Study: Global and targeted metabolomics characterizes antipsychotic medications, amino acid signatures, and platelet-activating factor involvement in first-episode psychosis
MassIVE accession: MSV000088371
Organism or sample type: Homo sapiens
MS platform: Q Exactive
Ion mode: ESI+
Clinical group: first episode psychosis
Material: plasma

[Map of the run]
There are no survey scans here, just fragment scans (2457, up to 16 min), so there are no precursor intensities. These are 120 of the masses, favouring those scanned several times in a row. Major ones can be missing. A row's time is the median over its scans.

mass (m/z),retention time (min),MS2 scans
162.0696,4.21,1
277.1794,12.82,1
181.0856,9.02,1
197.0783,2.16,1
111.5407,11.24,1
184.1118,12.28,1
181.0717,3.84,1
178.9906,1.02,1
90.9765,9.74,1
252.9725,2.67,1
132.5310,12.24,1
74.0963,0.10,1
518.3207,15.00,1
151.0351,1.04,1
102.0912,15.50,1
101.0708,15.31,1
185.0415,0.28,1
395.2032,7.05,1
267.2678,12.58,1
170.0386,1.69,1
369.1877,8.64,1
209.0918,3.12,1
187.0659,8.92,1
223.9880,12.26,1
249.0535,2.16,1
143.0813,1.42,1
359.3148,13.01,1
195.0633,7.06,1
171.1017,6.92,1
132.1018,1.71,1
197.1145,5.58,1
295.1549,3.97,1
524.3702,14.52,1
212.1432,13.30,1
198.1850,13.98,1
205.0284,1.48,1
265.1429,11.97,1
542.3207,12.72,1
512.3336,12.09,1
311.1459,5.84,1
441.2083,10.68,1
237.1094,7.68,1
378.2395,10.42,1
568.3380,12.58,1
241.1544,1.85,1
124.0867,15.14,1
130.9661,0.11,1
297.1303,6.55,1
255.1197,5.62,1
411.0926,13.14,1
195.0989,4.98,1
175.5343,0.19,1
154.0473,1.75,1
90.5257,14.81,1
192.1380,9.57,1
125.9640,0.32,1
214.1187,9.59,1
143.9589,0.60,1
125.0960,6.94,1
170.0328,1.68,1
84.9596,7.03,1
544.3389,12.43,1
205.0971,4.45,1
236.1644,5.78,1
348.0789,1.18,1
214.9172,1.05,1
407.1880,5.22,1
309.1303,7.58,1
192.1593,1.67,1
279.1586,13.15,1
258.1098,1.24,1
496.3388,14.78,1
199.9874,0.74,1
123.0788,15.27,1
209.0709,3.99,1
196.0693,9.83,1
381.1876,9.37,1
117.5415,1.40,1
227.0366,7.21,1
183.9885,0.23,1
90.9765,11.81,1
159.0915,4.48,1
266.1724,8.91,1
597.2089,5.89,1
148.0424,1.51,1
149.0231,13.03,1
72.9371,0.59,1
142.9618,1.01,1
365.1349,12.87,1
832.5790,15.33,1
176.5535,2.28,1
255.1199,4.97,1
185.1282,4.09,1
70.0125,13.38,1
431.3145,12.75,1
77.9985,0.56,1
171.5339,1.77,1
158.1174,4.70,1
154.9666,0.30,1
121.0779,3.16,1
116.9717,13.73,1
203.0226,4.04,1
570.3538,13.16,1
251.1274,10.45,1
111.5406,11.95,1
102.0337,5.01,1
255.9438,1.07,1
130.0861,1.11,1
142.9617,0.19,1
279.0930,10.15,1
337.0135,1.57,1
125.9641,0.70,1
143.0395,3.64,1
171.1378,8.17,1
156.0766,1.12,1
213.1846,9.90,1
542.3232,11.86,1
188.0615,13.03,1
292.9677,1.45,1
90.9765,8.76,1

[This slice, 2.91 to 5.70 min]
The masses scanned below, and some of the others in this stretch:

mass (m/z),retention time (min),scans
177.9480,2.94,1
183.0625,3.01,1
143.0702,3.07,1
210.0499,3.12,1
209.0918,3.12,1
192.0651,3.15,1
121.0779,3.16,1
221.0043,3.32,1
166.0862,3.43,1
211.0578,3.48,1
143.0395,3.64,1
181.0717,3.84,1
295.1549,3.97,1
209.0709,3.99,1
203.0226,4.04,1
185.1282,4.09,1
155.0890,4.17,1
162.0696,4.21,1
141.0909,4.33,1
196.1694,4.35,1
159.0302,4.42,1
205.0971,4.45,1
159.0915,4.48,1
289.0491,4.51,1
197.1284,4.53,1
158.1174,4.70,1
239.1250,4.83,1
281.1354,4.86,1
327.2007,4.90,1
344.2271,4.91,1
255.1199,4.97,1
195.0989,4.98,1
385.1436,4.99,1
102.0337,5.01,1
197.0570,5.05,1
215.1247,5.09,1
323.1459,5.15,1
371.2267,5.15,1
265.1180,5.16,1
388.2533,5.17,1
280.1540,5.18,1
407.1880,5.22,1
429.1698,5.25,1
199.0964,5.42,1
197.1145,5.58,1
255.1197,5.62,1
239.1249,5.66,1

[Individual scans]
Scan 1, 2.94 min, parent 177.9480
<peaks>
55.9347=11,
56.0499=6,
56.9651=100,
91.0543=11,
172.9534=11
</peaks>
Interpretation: Likely inorganic or metal-containing ion.

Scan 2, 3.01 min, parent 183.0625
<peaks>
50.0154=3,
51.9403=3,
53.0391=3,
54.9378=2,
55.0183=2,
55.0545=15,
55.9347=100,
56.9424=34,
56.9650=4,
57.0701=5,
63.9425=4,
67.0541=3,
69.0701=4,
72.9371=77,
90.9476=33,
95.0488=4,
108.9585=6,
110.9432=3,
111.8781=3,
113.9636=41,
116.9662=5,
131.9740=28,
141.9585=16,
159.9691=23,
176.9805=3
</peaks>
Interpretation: Composition C7H12NaO4+; not identified further. Some main peaks are unassigned, so the spectrum may be mixed.

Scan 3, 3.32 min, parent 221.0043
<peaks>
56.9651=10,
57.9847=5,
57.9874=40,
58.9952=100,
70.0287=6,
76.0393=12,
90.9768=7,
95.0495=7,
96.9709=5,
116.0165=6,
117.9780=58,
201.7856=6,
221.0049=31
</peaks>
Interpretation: C6H9N2O3S2+; most likely C6H8N2O3S2 as [M+H]+. No structure assigned.
Peak formulas, by exact mass: 221.0049: precursor; 117.9780: C3H4NS2+; 116.0165: C4H6NOS+; 95.0495: C6H7O+; 76.0393: C2H6NO2+; 70.0287: C3H4NO+; 58.9952: C2H3S+
Candidates for C6H8N2O3S2 [M+H]+, with the chance of each: 0.33 O=C(O)CNC(=O)C1CSC(=S)N1; 0.67 other

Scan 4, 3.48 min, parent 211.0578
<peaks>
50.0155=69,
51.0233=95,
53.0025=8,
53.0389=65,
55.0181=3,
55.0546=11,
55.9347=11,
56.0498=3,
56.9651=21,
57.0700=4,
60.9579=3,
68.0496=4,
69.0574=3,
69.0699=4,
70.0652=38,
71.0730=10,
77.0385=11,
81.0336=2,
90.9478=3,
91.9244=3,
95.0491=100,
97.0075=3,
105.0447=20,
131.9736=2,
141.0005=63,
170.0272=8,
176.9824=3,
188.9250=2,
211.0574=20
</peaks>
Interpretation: By mass alone: 105.0447 C6H5N2+, 95.0491 C6H7O+, 55.0546 C4H7+, 53.0389 C4H5+, 51.0233 C4H3+.

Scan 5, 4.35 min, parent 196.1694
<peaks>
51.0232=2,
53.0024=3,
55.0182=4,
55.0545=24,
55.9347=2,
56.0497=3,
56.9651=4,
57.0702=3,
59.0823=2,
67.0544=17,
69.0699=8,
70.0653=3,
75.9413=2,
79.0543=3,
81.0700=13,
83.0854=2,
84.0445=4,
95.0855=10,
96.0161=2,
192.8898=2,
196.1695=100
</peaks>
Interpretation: C12H22NO+; most likely C12H21NO as [M+H]+. No structure assigned.
Peak formulas, by exact mass: 196.1695: precursor; 95.0855: C7H11+; 84.0445: C4H6NO+; 83.0854: C6H11+; 81.0700: C6H9+; 79.0543: C6H7+; 70.0653: C4H8N+; 69.0699: C5H9+; 67.0544: C5H7+; 57.0702: C4H9+; 56.0497: C3H6N+; 55.0545: C4H7+; 55.0182: C3H3O+; 53.0024: C3HO+; 51.0232: C4H3+
Candidates for C12H21NO [M+H]+, with the chance of each: 0.16 5-[(E)-oct-1-enyl]pyrrolidin-2-one, CCCCCCC=CC1CCC(=O)N1; 0.84 other

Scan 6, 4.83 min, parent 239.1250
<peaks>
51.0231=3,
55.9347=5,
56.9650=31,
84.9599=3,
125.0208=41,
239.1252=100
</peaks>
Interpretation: C11H20NaO4+; most likely C11H20O4 as [M+Na]+. No structure assigned.
Peak formulas, by exact mass: 239.1252: precursor; 125.0208: C4H6NaO3+; 51.0231: C4H3+
Candidates for C11H20O4 [M+Na]+, with the chance of each: 0.11 Butyl butyryllactate, CCCCOC(=O)C(C)OC(=O)CCC; 0.89 other

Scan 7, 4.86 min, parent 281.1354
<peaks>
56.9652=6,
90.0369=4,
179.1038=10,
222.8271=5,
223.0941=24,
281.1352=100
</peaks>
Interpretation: C13H22NaO5+; most likely C13H22O5 as [M+Na]+. No structure assigned.
Peak formulas, by exact mass: 281.1352: precursor; 223.0941: C10H16NaO4+ (C3H6O lost); 179.1038: C9H16NaO2+

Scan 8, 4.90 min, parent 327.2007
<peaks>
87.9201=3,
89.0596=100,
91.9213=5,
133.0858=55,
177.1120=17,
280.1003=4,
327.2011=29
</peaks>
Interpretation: C14H30O8, seen as [M+H]+; assigned to heptaethylene glycol, OCCOCCOCCOCCOCCOCCOCCO.
Peak formulas, by exact mass: 327.2011: precursor; 177.1120: C8H17O4+ (*CCOCCOCCOCCO); 133.0858: C6H13O3+ (*CCOCCOCCO); 89.0596: C4H9O2+ (*CCOCCO)
Candidates for C14H30O8 [M+H]+, with the chance of each: 0.97 heptaethylene glycol, OCCOCCOCCOCCOCCOCCOCCO; 0.03 other

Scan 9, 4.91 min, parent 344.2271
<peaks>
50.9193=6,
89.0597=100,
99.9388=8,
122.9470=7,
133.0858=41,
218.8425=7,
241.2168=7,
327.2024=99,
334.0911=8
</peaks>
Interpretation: Elutes with scan 8, and together they fit one molecule, C14H30O8, as [M+H]+ there and [M+NH4]+ here. C14H30O8, seen as [M+NH4]+; assigned to heptaethylene glycol, OCCOCCOCCOCCOCCOCCOCCO.
Peak formulas, by exact mass: 327.2024: C14H31O8+ (NH3 lost); 133.0858: C6H13O3+ (*CCOCCOCCO); 89.0597: C4H9O2+ (*CCOCCO)
Candidates for C14H30O8 [M+NH4]+, with the chance of each: 0.92 heptaethylene glycol, OCCOCCOCCOCCOCCOCCOCCO; 0.08 other

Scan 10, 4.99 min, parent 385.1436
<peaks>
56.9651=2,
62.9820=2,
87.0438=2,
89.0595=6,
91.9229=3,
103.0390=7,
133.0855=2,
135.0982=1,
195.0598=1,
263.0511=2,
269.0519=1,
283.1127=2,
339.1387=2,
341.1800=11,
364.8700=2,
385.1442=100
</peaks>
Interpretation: Neutral losses: CH2O2 to 339.1387. By mass alone: 103.0390 C4H7O3+, 89.0595 C4H9O2+, 87.0438 C4H7O2+.

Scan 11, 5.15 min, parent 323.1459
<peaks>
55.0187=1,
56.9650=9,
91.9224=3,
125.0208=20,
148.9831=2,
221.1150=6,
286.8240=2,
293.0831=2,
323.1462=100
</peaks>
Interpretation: C15H24NaO6+; most likely C15H24O6 as [M+Na]+. No structure assigned.
Peak formulas, by exact mass: 323.1462: precursor; 221.1150: C11H18NaO3+; 125.0208: C4H6NaO3+; 55.0187: C3H3O+

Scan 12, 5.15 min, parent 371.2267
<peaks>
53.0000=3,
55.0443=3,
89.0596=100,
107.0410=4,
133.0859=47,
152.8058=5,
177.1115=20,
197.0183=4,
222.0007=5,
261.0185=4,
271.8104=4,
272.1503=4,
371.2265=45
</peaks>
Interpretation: Likely Octaethylene glycol, OCCOCCOCCOCCOCCOCCOCCOCCO (C16H34O9, [M+H]+).
Peak formulas, by exact mass: 371.2265: precursor; 177.1115: C8H17O4+ (*CCOCCOCCOCCO); 133.0859: C6H13O3+ (*CCOCCOCCO); 89.0596: C4H9O2+ (*CCOCCO)
Candidates for C16H34O9 [M+H]+, with the chance of each: 0.90 Octaethylene glycol, OCCOCCOCCOCCOCCOCCOCCOCCO; 0.10 other

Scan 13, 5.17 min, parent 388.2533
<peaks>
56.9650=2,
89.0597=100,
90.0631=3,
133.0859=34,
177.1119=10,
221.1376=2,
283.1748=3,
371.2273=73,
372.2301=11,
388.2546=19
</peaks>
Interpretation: Comes out with scan 12, and the two masses fit one molecule, C16H34O9, as [M+H]+ there and [M+NH4]+ here. C16H34O9, seen as [M+NH4]+; assigned to Octaethylene glycol, OCCOCCOCCOCCOCCOCCOCCOCCO.
Peak formulas, by exact mass: 388.2546: precursor; 371.2273: C16H35O9+ (NH3 lost); 177.1119: C8H17O4+ (*CCOCCOCCOCCO); 133.0859: C6H13O3+ (*CCOCCOCCO); 89.0597: C4H9O2+ (*CCOCCO)
Candidates for C16H34O9 [M+NH4]+, with the chance of each: 0.91 Octaethylene glycol, OCCOCCOCCOCCOCCOCCOCCOCCO; 0.09 other

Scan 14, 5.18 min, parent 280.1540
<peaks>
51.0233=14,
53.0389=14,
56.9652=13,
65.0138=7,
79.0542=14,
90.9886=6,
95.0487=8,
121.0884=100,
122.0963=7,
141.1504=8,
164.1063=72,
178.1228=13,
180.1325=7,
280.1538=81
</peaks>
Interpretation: Composition C15H22NO4+; not identified further.
Peak formulas, by exact mass: 280.1538: precursor; 178.1228: C11H16NO+; 164.1063: C10H14NO+; 122.0963: C8H12N+; 121.0884: C8H11N+•; 95.0487: C6H7O+; 79.0542: C6H7+; 53.0389: C4H5+; 51.0233: C4H3+

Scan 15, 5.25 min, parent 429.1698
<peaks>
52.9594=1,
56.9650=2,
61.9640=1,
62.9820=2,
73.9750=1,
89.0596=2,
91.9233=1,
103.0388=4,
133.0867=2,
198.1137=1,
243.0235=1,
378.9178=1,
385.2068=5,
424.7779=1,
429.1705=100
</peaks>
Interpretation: By mass alone: 133.0867 C6H13O3+, 103.0388 C4H7O3+, 89.0596 C4H9O2+.

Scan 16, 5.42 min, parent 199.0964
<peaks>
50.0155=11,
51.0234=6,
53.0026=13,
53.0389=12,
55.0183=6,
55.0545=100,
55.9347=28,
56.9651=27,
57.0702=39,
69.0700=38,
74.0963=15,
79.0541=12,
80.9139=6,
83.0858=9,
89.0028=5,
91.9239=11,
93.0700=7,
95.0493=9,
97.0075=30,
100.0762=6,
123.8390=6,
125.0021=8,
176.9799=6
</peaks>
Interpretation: Composition C10H15O4+; not identified further.
Peak formulas, by exact mass: 95.0493: C6H7O+; 93.0700: C7H9+; 83.0858: C6H11+; 79.0541: C6H7+; 69.0700: C5H9+; 57.0702: C4H9+; 55.0545: C4H7+; 55.0183: C3H3O+; 53.0389: C4H5+; 53.0026: C3HO+; 51.0234: C4H3+; 50.0155: C4H2+•

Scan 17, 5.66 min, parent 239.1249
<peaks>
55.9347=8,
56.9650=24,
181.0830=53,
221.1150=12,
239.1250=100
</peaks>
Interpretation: C11H20NaO4+; most likely C11H20O4 as [M+Na]+. No structure assigned.
Peak formulas, by exact mass: 239.1250: precursor; 221.1150: C11H18NaO3+ (H2O lost); 181.0830: C8H14NaO3+ (C3H6O lost)

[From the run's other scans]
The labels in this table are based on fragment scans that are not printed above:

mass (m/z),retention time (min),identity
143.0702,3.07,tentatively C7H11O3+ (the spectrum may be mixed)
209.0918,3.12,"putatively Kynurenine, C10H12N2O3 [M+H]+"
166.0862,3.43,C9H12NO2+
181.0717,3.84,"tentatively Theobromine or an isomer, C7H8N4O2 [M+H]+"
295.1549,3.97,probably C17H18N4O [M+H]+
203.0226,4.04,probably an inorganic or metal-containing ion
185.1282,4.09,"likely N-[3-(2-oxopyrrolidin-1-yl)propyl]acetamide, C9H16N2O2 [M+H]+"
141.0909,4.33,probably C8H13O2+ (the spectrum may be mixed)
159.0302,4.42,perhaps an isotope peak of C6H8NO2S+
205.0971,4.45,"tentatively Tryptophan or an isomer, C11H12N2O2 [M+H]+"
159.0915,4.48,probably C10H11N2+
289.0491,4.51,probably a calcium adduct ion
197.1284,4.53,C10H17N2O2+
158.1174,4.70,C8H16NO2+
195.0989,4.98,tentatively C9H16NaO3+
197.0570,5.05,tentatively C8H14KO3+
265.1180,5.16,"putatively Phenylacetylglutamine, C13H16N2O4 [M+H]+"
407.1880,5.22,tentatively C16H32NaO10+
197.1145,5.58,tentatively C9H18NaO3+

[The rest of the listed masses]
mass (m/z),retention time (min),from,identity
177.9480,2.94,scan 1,probably an inorganic or metal-containing ion
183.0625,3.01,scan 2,probably C7H12NaO4+ (the spectrum may be mixed)
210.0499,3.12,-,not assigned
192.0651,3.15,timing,probably [M+H-NH3]+ of the molecule that gives 209.0918 (putatively Kynurenine)
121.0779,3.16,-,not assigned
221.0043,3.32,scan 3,probably C6H8N2O3S2 [M+H]+
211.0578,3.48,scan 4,not assigned
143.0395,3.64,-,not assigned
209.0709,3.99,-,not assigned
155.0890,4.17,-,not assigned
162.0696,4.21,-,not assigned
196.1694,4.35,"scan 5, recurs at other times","probably C12H21NO [M+H]+ (perhaps background, or a peak's tail)"
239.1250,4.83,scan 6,probably C11H20O4 [M+Na]+
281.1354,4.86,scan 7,probably C13H22O5 [M+Na]+
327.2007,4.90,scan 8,"heptaethylene glycol, C14H30O8 [M+H]+, usually a lab contaminant"
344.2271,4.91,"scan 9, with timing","probably [M+NH4]+ of the molecule that gives 327.2007 (heptaethylene glycol), usually a lab contaminant"
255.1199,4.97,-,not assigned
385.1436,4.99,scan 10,not assigned
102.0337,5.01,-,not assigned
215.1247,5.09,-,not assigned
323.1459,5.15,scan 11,probably C15H24O6 [M+Na]+
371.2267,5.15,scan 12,"likely Octaethylene glycol, C16H34O9 [M+H]+, usually a lab contaminant"
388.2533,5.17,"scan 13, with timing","probably [M+NH4]+ of the molecule that gives 371.2267 (likely Octaethylene glycol), usually a lab contaminant"
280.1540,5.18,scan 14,C15H22NO4+
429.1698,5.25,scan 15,not assigned
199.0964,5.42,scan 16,C10H15O4+
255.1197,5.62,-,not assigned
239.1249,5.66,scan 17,probably C11H20O4 [M+Na]+

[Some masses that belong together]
- At 3.12 min, 2 masses probably come from one molecule, putatively Kynurenine (C10H12N2O3): 209.0918 [M+H]+ and 192.0651 [M+H-NH3]+.
- At 4.90 min, 2 masses probably come from one molecule, heptaethylene glycol (C14H30O8), usually a lab contaminant: 327.2007 [M+H]+ and 344.2271 [M+NH4]+.
- At 5.15 min, 2 masses probably come from one molecule, likely Octaethylene glycol (C16H34O9), usually a lab contaminant: 371.2267 [M+H]+ and 388.2533 [M+NH4]+.